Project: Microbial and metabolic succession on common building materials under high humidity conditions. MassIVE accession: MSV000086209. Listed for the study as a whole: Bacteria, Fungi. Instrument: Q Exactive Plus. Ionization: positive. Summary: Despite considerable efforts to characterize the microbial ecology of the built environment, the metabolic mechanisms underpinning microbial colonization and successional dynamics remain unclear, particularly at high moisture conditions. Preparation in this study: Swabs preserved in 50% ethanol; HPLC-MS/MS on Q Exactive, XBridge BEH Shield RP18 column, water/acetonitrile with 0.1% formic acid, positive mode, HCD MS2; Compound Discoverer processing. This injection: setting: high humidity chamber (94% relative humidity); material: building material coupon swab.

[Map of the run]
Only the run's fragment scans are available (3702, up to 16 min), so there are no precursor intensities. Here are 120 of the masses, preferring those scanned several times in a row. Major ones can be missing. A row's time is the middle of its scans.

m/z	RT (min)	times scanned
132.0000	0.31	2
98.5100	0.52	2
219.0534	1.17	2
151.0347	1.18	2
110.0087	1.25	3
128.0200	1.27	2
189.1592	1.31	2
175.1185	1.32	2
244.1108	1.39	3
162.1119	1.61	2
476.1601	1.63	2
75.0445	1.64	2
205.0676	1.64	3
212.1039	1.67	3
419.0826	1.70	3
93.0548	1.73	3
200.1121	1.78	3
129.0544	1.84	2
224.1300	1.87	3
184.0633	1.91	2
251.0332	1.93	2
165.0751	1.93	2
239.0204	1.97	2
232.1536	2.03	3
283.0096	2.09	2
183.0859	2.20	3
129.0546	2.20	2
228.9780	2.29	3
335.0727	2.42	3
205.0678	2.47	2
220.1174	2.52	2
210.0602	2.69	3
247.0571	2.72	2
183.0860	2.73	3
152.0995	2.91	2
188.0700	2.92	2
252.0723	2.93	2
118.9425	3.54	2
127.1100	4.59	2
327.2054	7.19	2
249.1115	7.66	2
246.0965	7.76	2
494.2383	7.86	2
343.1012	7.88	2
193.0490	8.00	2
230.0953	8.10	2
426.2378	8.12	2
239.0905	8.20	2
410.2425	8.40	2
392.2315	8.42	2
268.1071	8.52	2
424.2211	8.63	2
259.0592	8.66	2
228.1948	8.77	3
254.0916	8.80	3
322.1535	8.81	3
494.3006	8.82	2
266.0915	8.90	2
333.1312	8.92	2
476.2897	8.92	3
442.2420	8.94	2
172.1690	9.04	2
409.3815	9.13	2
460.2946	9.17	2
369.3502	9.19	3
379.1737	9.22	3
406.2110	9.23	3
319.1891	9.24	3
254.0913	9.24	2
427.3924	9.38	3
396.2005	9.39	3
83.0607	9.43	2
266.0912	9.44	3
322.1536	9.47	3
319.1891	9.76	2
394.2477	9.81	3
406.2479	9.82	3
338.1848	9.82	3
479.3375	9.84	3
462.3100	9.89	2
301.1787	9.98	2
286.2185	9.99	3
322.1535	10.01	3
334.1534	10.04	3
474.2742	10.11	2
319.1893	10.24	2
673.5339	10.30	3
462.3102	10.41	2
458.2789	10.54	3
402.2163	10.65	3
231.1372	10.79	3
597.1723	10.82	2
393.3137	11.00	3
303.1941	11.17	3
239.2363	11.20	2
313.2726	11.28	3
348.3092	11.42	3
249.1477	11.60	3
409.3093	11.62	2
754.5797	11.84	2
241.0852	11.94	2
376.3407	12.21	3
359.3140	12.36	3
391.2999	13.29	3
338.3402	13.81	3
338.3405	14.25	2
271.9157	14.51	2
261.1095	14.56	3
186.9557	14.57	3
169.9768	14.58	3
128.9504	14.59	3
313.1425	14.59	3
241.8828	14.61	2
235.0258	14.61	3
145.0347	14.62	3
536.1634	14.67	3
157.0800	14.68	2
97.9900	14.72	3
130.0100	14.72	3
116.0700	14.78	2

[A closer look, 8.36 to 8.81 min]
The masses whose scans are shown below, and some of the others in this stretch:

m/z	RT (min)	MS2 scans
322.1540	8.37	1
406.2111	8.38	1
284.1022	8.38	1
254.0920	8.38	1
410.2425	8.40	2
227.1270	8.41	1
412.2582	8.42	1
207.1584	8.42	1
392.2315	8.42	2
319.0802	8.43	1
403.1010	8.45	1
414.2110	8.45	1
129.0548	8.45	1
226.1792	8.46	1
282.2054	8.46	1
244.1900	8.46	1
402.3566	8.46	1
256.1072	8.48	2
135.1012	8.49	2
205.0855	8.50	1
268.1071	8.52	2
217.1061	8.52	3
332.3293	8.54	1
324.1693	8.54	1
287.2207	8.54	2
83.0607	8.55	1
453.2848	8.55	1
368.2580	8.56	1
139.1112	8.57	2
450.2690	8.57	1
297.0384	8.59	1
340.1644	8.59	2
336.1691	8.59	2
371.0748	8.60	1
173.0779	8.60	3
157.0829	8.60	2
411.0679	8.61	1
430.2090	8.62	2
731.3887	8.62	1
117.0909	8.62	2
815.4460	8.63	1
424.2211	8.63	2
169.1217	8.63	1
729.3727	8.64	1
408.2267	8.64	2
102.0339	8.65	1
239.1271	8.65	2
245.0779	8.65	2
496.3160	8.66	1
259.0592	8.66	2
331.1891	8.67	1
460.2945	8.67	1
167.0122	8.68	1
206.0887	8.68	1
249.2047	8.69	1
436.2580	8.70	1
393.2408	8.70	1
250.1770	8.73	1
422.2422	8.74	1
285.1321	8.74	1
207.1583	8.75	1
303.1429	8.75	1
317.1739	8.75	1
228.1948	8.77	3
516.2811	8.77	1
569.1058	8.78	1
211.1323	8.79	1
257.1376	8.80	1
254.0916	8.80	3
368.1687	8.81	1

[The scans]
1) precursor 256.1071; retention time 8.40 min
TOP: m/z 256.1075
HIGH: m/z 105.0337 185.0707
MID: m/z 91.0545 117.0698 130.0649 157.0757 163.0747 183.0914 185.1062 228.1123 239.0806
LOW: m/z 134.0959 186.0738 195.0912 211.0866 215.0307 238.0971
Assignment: Likely formula C14H13N3O2 ([M+H]+, ion C14H14N3O2+).
Peak formulas, by exact mass: 256.1075 C14H14N3O2+ precursor; 239.0806 C14H11N2O2+ (NH3 lost); 238.0971 C14H12N3O+ (H2O lost); 228.1123 C13H14N3O+ (CO lost); 211.0866 C13H11N2O+ (CH3NO lost); 195.0912 C13H11N2+ (CH3NO2 lost); 185.1062 C12H13N2+ (C2HNO2 lost); 185.0707 C11H9N2O+ (C3H5NO lost); 183.0914 C12H11N2+ (C2H3NO2 lost); 163.0747 C10H11O2+ (C4H3N3 lost); 157.0757 C10H9N2+ (C4H5NO2 lost); 130.0649 C9H8N+ (C5H6N2O2 lost); 117.0698 C9H9+ (C5H5N3O2 lost); 105.0337 C7H5O+ (C7H9N3O lost); 91.0545 C7H7+ (C7H7N3O2 lost)
Chance of each structure for C14H13N3O2 [M+H]+: 3-(1H-indol-3-ylmethylidene)-6-methylpiperazine-2,5-dione, CC1NC(=O)C(=Cc2c[nH]c3ccccc23)NC1=O, p=0.49; none of these, p=0.51

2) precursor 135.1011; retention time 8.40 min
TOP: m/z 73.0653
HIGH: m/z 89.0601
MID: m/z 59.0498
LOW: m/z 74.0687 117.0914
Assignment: Ion formula C6H15O3+; adduct and structure open. Likely class: Organooxygen compounds.
Peak formulas, by exact mass: 89.0601 C4H9O2+ (C2H6O lost); 73.0653 C4H9O+ (C2H6O2 lost); 59.0498 C3H7O+ (C3H8O2 lost)

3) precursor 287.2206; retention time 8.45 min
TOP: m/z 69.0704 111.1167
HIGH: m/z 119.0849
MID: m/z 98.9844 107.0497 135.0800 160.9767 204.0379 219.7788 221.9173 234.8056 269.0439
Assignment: [M+H]+ of C16H30O4: 2,2,4-Trimethyl-1,3-pentadienol diisobutyrate, CC(C)C(=O)OCC(C)(C)C(OC(=O)C(C)C)C(C)C. Likely class: Carboxylic acids and derivatives.
Peak formulas, by exact mass: 135.0800 C9H11O+; 119.0849 C9H11+; 111.1167 C8H15+ (C8H16O4 lost); 107.0497 C7H7O+; 69.0704 C5H9+
Chance of each structure for C16H30O4 [M+H]+: 2,2,4-Trimethyl-1,3-pentadienol diisobutyrate, CC(C)C(=O)OCC(C)(C)C(OC(=O)C(C)C)C(C)C, p=0.93; none of these, p=0.07

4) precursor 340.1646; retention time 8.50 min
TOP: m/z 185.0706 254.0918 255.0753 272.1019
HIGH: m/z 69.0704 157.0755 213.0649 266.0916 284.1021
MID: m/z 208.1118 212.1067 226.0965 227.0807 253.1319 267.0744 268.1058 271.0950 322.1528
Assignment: Likely formula C19H21N3O3 ([M+H]+, ion C19H22N3O3+).
Peak formulas, by exact mass: 284.1021 C15H14N3O3+ (C4H8 lost); 272.1019 C14H14N3O3+ (C5H8 lost); 271.0950 C14H13N3O3+•; 266.0916 C15H12N3O2+ (C4H10O lost); 255.0753 C14H11N2O3+ (C5H11N lost); 254.0918 C14H12N3O2+ (C5H10O lost); 253.1319 C16H17N2O+ (C3H5NO2 lost); 227.0807 C13H11N2O2+ (C6H11NO lost); 226.0965 C13H12N3O+ (C6H10O2 lost); 213.0649 C12H9N2O2+ (C7H13NO lost); 212.1067 C14H14NO+ (C5H8N2O2 lost); 208.1118 C15H14N+ (C4H8N2O3 lost); 185.0706 C11H9N2O+ (C8H13NO2 lost); 157.0755 C10H9N2+ (C9H13NO3 lost); 69.0704 C5H9+
Chance of each structure for C19H21N3O3 [M+H]+: C=CC(C)(C)c1[nH]c2ccccc2c1C=C1NC(=O)C(C)(O)NC1=O, p=0.16; Cristatumin A, C=CC(C)(C)c1[nH]c2ccccc2c1C=C1NC(=O)C(CO)NC1=O, p=0.06; none of these, p=0.78

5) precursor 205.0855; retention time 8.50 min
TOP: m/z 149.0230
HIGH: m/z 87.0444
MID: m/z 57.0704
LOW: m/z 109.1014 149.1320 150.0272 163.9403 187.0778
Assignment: Ion formula C12H13O3+; adduct and structure open. May be an in-source fragment.
Peak formulas, by exact mass: 149.0230 C8H5O3+ (C4H8 lost); 87.0444 C4H7O2+ (C8H6O lost); 57.0704 C4H9+ (C8H4O3 lost)

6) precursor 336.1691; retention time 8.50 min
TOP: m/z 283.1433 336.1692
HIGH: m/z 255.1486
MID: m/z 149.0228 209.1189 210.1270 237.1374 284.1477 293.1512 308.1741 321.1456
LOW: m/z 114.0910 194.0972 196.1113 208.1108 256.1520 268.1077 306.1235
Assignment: Ion formula C20H22N3O2+; adduct and structure open. May be an in-source fragment.
Peak formulas, by exact mass: 336.1692 C20H22N3O2+ precursor; 321.1456 C19H19N3O2+•; 308.1741 C19H22N3O+ (CO lost); 283.1433 C17H19N2O2+ (C3H3N lost); 268.1077 C15H14N3O2+ (C5H8 lost); 255.1486 C16H19N2O+ (C4H3NO lost); 237.1374 C16H17N2+ (C4H5NO2 lost); 210.1270 C15H16N+ (C5H6N2O2 lost); 209.1189 C15H15N+•; 196.1113 C14H14N+ (C6H8N2O2 lost)

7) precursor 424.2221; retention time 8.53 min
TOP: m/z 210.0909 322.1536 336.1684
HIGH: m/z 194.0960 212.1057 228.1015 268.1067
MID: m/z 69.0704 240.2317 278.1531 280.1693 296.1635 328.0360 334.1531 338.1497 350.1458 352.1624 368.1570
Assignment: Likely formula C24H29N3O4 ([M+H]+, ion C24H30N3O4+).
Peak formulas, by exact mass: 338.1497 C19H20N3O3+ (C5H10O lost); 336.1684 C20H22N3O2+ (C4H8O2 lost); 334.1531 C20H20N3O2+ (C4H10O2 lost); 322.1536 C19H20N3O2+ (C5H10O2 lost); 296.1635 C19H22NO2+ (C5H8N2O2 lost); 280.1693 C19H22NO+ (C5H8N2O3 lost); 278.1531 C19H20NO+ (C5H10N2O3 lost); 268.1067 C15H14N3O2+ (C9H16O2 lost); 228.1015 C14H14NO2+ (C10H16N2O2 lost); 212.1057 C14H14NO+; 210.0909 C14H12NO+; 194.0960 C14H12N+; 69.0704 C5H9+

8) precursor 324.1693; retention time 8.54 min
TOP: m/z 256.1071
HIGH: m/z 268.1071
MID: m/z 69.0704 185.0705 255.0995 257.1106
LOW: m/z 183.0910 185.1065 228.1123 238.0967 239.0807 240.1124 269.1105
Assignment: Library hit: neoechinulin A; C19H21N3O2; [M+H]+; C1(=O)NC(C)C(=O)NC1=Cc1c(C(C)(C)C=C)[nH]c2ccccc12. The spectrum does not separate it from C=CC(C)(C)c1[nH]c2ccccc2c1Cc1[nH]c(=O)c(C)nc1O. Compound class: Organic acids and derivatives / Carboxylic acids and derivatives.
Peak formulas, by exact mass: 268.1071 C15H14N3O2+ (C4H8 lost); 256.1071 C14H14N3O2+ (C5H8 lost); 255.0995 C14H13N3O2+•; 240.1124 C14H14N3O+ (C5H8O lost); 239.0807 C14H11N2O2+ (C5H11N lost); 238.0967 C14H12N3O+ (C5H10O lost); 228.1123 C13H14N3O+ (C6H8O lost); 185.1065 C12H13N2+ (C7H9NO2 lost); 185.0705 C11H9N2O+ (C8H13NO lost); 183.0910 C12H11N2+ (C7H11NO2 lost); 69.0704 C5H9+

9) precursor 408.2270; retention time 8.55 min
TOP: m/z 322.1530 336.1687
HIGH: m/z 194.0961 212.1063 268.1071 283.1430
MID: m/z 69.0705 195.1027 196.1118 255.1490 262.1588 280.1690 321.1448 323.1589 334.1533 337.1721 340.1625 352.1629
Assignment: Likely formula C24H29N3O3 ([M+H]+, ion C24H30N3O3+).
Peak formulas, by exact mass: 336.1687 C20H22N3O2+ (C4H8O lost); 334.1533 C20H20N3O2+ (C4H10O lost); 322.1530 C19H20N3O2+ (C5H10O lost); 283.1430 C17H19N2O2+ (C7H11NO lost); 280.1690 C19H22NO+ (C5H8N2O2 lost); 268.1071 C15H14N3O2+ (C9H16O lost); 262.1588 C19H20N+ (C5H10N2O3 lost); 255.1490 C16H19N2O+ (C8H11NO2 lost); 212.1063 C14H14NO+ (C10H16N2O2 lost); 196.1118 C14H14N+; 194.0961 C14H12N+; 69.0705 C5H9+
Chance of each structure for C24H29N3O3 [M+H]+: Variecolorin M, C=CC(C)(C)c1[nH]c2c(CC=C(C)CO)cccc2c1C=C1NC(=O)C(C)NC1=O, p=0.09; C=CC(C)(C)c1[nH]c2ccc(CC3OC3(C)C)cc2c1C=C1NC(=O)C(C)NC1=O, p=0.04; variecolorin C, C=CC(C)(C)c1[nH]c2ccc(CC(O)C(=C)C)cc2c1C=C1NC(=O)C(C)NC1=O, p=0.04; none of these, p=0.83

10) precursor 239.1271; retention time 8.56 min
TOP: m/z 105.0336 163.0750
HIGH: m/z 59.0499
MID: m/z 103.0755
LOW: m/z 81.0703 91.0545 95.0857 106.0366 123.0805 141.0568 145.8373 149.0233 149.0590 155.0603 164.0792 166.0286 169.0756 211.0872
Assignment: Likely formula C13H18O4 ([M+H]+, ion C13H19O4+).
Peak formulas, by exact mass: 163.0750 C10H11O2+ (C3H8O2 lost); 105.0336 C7H5O+ (C6H14O3 lost); 103.0755 C5H11O2+ (C8H8O2 lost); 59.0499 C3H7O+ (C10H12O3 lost)
Chance of each structure for C13H18O4 [M+H]+: 2-[2-(2-methoxyethoxy)ethoxy]-1-phenylethanone, COCCOCCOCC(=O)c1ccccc1, p=0.14; 1-(2-hydroxypropoxy)propan-2-yl benzoate, CC(O)COCC(C)OC(=O)c1ccccc1, p=0.09; none of these, p=0.77

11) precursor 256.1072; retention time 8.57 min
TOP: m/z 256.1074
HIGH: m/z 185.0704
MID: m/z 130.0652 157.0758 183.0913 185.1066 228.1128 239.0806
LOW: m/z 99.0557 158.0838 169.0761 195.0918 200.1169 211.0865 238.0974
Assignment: Ion formula C14H14N3O2+; adduct and structure open.
Peak formulas, by exact mass: 256.1074 C14H14N3O2+ precursor; 239.0806 C14H11N2O2+ (NH3 lost); 238.0974 C14H12N3O+ (H2O lost); 228.1128 C13H14N3O+ (CO lost); 211.0865 C13H11N2O+ (CH3NO lost); 200.1169 C12H14N3+ (C2O2 lost); 195.0918 C13H11N2+ (CH3NO2 lost); 185.1066 C12H13N2+ (C2HNO2 lost); 185.0704 C11H9N2O+ (C3H5NO lost); 183.0913 C12H11N2+ (C2H3NO2 lost); 169.0761 C11H9N2+ (C3H5NO2 lost); 157.0758 C10H9N2+ (C4H5NO2 lost); 130.0652 C9H8N+ (C5H6N2O2 lost); 99.0557 C4H7N2O+ (C10H7NO lost)

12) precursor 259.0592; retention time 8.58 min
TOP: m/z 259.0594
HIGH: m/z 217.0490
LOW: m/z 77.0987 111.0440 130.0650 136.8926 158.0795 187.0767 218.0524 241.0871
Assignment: Likely formula C14H10O5 ([M+H]+, ion C14H11O5+).
Peak formulas, by exact mass: 259.0594 C14H11O5+ precursor; 217.0490 C12H9O4+ (C2H2O lost)
Chance of each structure for C14H10O5 [M+H]+: Cc1cc2cc(O)cc(O)c2c2oc(O)cc(=O)c12, p=0.18; Alternariol, Cc1cc(O)cc2oc(=O)c3c(O)cc(O)cc3c12, p=0.03; none of these, p=0.79

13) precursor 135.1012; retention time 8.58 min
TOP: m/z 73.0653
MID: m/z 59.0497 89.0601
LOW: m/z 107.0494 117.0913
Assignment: Ion formula C6H15O3+; adduct and structure open. Likely class: Organooxygen compounds.
Peak formulas, by exact mass: 89.0601 C4H9O2+ (C2H6O lost); 73.0653 C4H9O+ (C2H6O2 lost); 59.0497 C3H7O+ (C3H8O2 lost)

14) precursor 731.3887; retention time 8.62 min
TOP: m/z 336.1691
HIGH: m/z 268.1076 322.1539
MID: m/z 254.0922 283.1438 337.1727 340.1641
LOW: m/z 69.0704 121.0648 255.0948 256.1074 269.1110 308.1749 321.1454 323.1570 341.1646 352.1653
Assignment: Best ion formula, uncertain: C43H51N6O5+.
Peak formulas, by exact mass: 322.1539 C19H20N3O2+; 283.1438 C17H19N2O2+; 268.1076 C15H14N3O2+; 256.1074 C14H14N3O2+; 254.0922 C14H12N3O2+

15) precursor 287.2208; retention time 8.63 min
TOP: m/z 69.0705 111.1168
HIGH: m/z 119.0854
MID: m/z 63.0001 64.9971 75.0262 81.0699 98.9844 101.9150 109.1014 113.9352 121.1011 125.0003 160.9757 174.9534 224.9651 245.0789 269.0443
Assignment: [M+H]+ of C16H30O4: 2,2,4-Trimethyl-1,3-pentadienol diisobutyrate, CC(C)C(=O)OCC(C)(C)C(OC(=O)C(C)C)C(C)C. Likely class: Carboxylic acids and derivatives.
Peak formulas, by exact mass: 121.1011 C9H13+; 119.0854 C9H11+; 111.1168 C8H15+ (C8H16O4 lost); 109.1014 C8H13+ (C8H18O4 lost); 81.0699 C6H9+; 69.0705 C5H9+
Chance of each structure for C16H30O4 [M+H]+: 2,2,4-Trimethyl-1,3-pentadienol diisobutyrate, CC(C)C(=O)OCC(C)(C)C(OC(=O)C(C)C)C(C)C, p=0.91; none of these, p=0.09

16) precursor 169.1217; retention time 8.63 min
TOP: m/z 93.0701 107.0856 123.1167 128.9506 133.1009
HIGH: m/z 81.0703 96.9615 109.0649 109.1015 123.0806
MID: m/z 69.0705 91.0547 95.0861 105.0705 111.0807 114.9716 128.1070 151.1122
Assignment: Likely formula C10H16O2 ([M+H]+, ion C10H17O2+).
Peak formulas, by exact mass: 151.1122 C10H15O+ (H2O lost); 133.1009 C10H13+ (2 H2O lost); 123.1167 C9H15+ (CH2O2 lost); 123.0806 C8H11O+ (C2H6O lost); 111.0807 C7H11O+ (C3H6O lost); 109.1015 C8H13+ (C2H4O2 lost); 109.0649 C7H9O+ (C3H8O lost); 107.0856 C8H11+ (C2H6O2 lost); 105.0705 C8H9+; 95.0861 C7H11+ (C3H6O2 lost); 93.0701 C7H9+ (C3H8O2 lost); 91.0547 C7H7+; 81.0703 C6H9+ (C4H8O2 lost); 69.0705 C5H9+ (C5H8O2 lost)

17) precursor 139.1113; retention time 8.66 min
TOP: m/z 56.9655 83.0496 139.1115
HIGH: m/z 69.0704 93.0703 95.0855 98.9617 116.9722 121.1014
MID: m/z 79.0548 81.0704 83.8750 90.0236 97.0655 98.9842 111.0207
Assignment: Ion formula C9H15O+; adduct and structure open.
Peak formulas, by exact mass: 139.1115 C9H15O+ precursor; 121.1014 C9H13+ (H2O lost); 97.0655 C6H9O+ (C3H6 lost); 95.0855 C7H11+ (C2H4O lost); 93.0703 C7H9+ (C2H6O lost); 83.0496 C5H7O+ (C4H8 lost); 81.0704 C6H9+ (C3H6O lost); 79.0548 C6H7+ (C3H8O lost); 69.0704 C5H9+ (C4H6O lost)
Chance of each structure: Trans,cis-2,6-Nonadienal, CCC=CCCC=CC=O as [M+H]+, p=0.10; 4-Hydroxynonenal, CCCCCC(O)C=CC=O as [M+H-H2O]+, p=0.05; 2-prop-2-enylcyclohexan-1-one, C=CCC1CCCCC1=O as [M+H]+, p=0.03; none of these, p=0.82

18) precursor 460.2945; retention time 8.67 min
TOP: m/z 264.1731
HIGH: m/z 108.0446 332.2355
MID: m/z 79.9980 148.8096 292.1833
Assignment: Best ion formula, uncertain: C29H38N3O2+.
Peak formulas, by exact mass: 332.2355 C24H30N+ (C5H8N2O2 lost); 264.1731 C19H22N+ (C10H16N2O2 lost); 108.0446 C6H6NO+

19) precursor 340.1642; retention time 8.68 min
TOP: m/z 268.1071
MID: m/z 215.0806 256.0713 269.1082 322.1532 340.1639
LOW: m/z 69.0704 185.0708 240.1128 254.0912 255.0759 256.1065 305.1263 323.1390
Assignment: Best ion formula, uncertain: C19H22N3O3+.
Peak formulas, by exact mass: 340.1639 C19H22N3O3+ precursor; 322.1532 C19H20N3O2+ (H2O lost); 268.1071 C15H14N3O2+ (C4H8O lost); 256.1065 C14H14N3O2+ (C5H8O lost); 256.0713 C13H10N3O3+ (C6H12 lost); 254.0912 C14H12N3O2+ (C5H10O lost); 215.0806 C12H11N2O2+ (C7H11NO lost)

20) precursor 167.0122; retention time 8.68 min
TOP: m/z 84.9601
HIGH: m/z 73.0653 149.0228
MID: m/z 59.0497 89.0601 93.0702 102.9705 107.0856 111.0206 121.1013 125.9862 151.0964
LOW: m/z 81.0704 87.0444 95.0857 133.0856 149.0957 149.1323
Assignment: By mass alone: 59.0497 C3H7O+. Formula: undetermined. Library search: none.

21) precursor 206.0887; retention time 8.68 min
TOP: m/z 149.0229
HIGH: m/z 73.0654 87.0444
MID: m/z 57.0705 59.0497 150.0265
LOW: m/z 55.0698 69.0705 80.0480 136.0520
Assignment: Tentatively Monobutyl phthalate, CCCCOC(=O)c1ccccc1C(=O)O (C12H14O4, [M+H-H2O]+). The selected precursor is its M+1 isotope peak.

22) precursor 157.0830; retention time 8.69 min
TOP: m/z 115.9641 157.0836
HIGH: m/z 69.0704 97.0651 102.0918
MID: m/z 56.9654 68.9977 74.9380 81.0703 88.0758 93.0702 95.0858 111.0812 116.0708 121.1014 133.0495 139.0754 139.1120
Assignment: Best ion formula, uncertain: C6H14NaO3+. Another ion of the same compound would help confirm this. Some main peaks are unassigned, so the spectrum may be mixed.

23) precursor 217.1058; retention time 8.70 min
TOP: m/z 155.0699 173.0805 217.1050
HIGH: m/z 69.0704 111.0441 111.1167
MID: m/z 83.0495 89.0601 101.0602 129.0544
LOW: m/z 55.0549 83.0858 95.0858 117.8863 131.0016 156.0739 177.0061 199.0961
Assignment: Formula candidates: C10H17O5+, score 0.75. If right, neutral C10H16O5, [M+H]+. Assuming C10H17O5+: peaks explained: 173.0805 C8H13O4+, 155.0699 C8H11O3+, 129.0544 C6H9O3+, 111.1167 C8H15+, 111.0441 C6H7O2+, 101.0602 C5H9O2+, 95.0858 C7H11+, 89.0601 C4H9O2+, 83.0495 C5H7O+, 69.0704 C5H9+, 55.0549 C4H7+. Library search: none.

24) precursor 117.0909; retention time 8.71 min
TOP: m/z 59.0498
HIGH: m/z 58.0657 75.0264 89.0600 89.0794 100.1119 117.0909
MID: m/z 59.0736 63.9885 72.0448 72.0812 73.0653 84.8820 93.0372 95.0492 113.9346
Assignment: Best ion formula, uncertain: C6H13O2+. May be an in-source fragment.
Peak formulas, by exact mass: 117.0909 C6H13O2+ precursor; 89.0600 C4H9O2+ (C2H4 lost); 73.0653 C4H9O+ (C2H4O lost); 59.0498 C3H7O+ (C3H6O lost)

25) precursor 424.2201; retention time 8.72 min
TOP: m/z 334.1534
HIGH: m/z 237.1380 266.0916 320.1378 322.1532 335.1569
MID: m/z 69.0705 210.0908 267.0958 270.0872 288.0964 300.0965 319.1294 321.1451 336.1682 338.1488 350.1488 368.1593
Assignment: Best ion formula, uncertain: C24H30N3O4+. Another ion of the same compound would help confirm this.
Peak formulas, by exact mass: 368.1593 C20H22N3O4+ (C4H8 lost); 350.1488 C20H20N3O3+ (C4H10O lost); 338.1488 C19H20N3O3+ (C5H10O lost); 334.1534 C20H20N3O2+ (C4H10O2 lost); 322.1532 C19H20N3O2+ (C5H10O2 lost); 321.1451 C19H19N3O2+•; 320.1378 C19H18N3O2+ (C5H12O2 lost); 319.1294 C19H17N3O2+•; 300.0965 C15H14N3O4+ (C9H16 lost); 288.0964 C14H14N3O4+ (C10H16 lost); 270.0872 C14H12N3O3+ (C10H18O lost); 266.0916 C15H12N3O2+ (C9H18O2 lost); 237.1380 C16H17N2+ (C8H13NO4 lost); 210.0908 C14H12NO+; 69.0705 C5H9+

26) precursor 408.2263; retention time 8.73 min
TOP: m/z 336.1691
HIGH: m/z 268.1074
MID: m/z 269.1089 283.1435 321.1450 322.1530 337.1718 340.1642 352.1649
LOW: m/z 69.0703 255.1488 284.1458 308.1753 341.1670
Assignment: Likely formula C24H29N3O3 ([M+H]+, ion C24H30N3O3+).
Peak formulas, by exact mass: 352.1649 C20H22N3O3+ (C4H8 lost); 340.1642 C19H22N3O3+ (C5H8 lost); 336.1691 C20H22N3O2+ (C4H8O lost); 322.1530 C19H20N3O2+ (C5H10O lost); 283.1435 C17H19N2O2+ (C7H11NO lost); 268.1074 C15H14N3O2+ (C9H16O lost)
Chance of each structure for C24H29N3O3 [M+H]+: Variecolorin M, C=CC(C)(C)c1[nH]c2c(CC=C(C)CO)cccc2c1C=C1NC(=O)C(C)NC1=O, p=0.09; C=CC(C)(C)c1[nH]c2ccc(CC3OC3(C)C)cc2c1C=C1NC(=O)C(C)NC1=O, p=0.04; variecolorin C, C=CC(C)(C)c1[nH]c2ccc(CC(O)C(=C)C)cc2c1C=C1NC(=O)C(C)NC1=O, p=0.04; none of these, p=0.83

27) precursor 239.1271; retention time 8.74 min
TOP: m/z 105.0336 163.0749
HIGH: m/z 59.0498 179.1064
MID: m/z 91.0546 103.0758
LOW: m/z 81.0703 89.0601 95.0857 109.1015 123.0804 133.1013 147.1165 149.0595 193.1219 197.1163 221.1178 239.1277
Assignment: Likely formula C13H18O4 ([M+H]+, ion C13H19O4+).
Peak formulas, by exact mass: 239.1277 C13H19O4+ precursor; 193.1219 C12H17O2+ (CH2O2 lost); 179.1064 C11H15O2+ (C2H4O2 lost); 163.0749 C10H11O2+ (C3H8O2 lost); 149.0595 C9H9O2+ (C4H10O2 lost); 133.1013 C10H13+ (C3H6O4 lost); 123.0804 C8H11O+ (C5H8O3 lost); 105.0336 C7H5O+ (C6H14O3 lost); 103.0758 C5H11O2+ (C8H8O2 lost); 91.0546 C7H7+ (C6H12O4 lost); 81.0703 C6H9+ (C7H10O4 lost); 59.0498 C3H7O+ (C10H12O3 lost)
Chance of each structure for C13H18O4 [M+H]+: 2-[2-(2-methoxyethoxy)ethoxy]-1-phenylethanone, COCCOCCOCC(=O)c1ccccc1, p=0.14; 1-(2-hydroxypropoxy)propan-2-yl benzoate, CC(O)COCC(C)OC(=O)c1ccccc1, p=0.09; none of these, p=0.77

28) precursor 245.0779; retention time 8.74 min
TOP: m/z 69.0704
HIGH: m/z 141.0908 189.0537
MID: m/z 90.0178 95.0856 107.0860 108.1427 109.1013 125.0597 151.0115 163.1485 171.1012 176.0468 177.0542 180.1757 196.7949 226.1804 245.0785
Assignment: By mass alone: 109.1013 C8H13+, 107.0860 C8H11+, 95.0856 C7H11+, 69.0704 C5H9+. Formula candidates: C12H14NaO4+, score 0.10. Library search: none.

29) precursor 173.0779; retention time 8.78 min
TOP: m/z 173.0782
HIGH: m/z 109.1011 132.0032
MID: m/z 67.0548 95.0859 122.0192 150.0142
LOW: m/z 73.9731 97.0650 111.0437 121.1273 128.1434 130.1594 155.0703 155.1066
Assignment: Best ion formula, uncertain: C6H14NaO4+. The call may need more than this one scan.

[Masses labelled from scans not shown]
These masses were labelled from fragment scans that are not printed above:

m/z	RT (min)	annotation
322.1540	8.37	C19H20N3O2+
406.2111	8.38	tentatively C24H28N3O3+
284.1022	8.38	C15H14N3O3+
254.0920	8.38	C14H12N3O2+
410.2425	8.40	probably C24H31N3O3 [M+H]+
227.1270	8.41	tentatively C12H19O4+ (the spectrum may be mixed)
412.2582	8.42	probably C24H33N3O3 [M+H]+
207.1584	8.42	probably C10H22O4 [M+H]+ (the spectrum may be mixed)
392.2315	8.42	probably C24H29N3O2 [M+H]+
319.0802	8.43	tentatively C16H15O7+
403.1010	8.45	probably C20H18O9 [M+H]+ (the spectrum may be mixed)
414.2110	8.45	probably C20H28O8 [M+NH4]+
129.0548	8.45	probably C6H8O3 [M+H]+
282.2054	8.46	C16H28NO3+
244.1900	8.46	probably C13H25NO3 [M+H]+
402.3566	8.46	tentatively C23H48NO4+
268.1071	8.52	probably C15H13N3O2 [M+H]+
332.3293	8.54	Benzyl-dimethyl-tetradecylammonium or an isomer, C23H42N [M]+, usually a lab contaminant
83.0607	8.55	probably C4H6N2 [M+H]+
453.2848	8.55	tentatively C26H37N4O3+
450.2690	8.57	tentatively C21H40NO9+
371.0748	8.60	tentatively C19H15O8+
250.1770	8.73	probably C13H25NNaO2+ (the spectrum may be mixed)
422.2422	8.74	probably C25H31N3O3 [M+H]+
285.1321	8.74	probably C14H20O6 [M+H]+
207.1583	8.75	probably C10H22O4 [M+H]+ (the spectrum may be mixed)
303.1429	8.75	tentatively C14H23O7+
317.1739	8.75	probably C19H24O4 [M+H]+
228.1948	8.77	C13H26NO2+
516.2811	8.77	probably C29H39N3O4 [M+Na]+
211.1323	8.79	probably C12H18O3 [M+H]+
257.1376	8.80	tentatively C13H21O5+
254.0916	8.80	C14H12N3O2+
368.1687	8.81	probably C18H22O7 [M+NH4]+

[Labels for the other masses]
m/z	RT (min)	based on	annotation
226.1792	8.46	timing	probably [M+H-H2O]+ of the molecule that gives 244.1900 (C13H25NO3)
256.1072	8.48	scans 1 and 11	probably C14H13N3O2 [M+H]+
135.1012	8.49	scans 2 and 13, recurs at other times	C6H15O3+ (perhaps background, or a peak's tail)
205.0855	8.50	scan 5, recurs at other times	C12H13O3+ (perhaps background, or a peak's tail)
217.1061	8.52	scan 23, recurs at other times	unassigned (perhaps background, or a peak's tail)
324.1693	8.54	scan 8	putatively neoechinulin A or an isomer, C19H21N3O2 [M+H]+
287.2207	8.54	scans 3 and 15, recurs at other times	2,2,4-Trimethyl-1,3-pentadienol diisobutyrate, C16H30O4 [M+H]+, usually a lab contaminant (perhaps background, or a peak's tail)
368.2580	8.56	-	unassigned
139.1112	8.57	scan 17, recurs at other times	C9H15O+ (perhaps background, or a peak's tail)
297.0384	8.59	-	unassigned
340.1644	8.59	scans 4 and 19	probably C19H21N3O3 [M+H]+
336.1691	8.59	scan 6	probably C20H22N3O2+
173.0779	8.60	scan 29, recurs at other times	tentatively C6H14NaO4+ (perhaps background, or a peak's tail)
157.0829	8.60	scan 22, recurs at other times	tentatively C6H14NaO3+ (the spectrum may be mixed) (perhaps background, or a peak's tail)
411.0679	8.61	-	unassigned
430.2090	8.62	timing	probably [M+Na]+ of the molecule that gives 408.2267 (C24H29N3O3)
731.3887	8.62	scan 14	tentatively C43H51N6O5+
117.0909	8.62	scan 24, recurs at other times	tentatively C6H13O2+ (perhaps background, or a peak's tail)
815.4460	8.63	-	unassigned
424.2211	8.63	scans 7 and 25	probably C24H29N3O4 [M+H]+
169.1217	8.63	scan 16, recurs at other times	probably C10H16O2 [M+H]+ (perhaps background, or a peak's tail)
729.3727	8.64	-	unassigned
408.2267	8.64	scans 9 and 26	probably C24H29N3O3 [M+H]+
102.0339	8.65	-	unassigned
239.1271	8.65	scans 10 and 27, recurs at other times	probably C13H18O4 [M+H]+ (perhaps background, or a peak's tail)
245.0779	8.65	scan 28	unassigned
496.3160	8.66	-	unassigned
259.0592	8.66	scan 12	probably C14H10O5 [M+H]+
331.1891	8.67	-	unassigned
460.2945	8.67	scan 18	tentatively C29H38N3O2+
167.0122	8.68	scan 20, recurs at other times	unassigned (perhaps background, or a peak's tail)
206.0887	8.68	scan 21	perhaps an isotope peak of C12H13O3+
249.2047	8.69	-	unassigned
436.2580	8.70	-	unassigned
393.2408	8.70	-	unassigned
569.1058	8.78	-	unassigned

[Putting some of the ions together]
- At 8.46 min, 2 masses probably come from one molecule, C13H25NO3: 244.1900 [M+H]+ and 226.1792 [M+H-H2O]+.
- At 8.64 min, 2 masses probably come from one molecule, C24H29N3O3: 408.2267 [M+H]+ and 430.2090 [M+Na]+.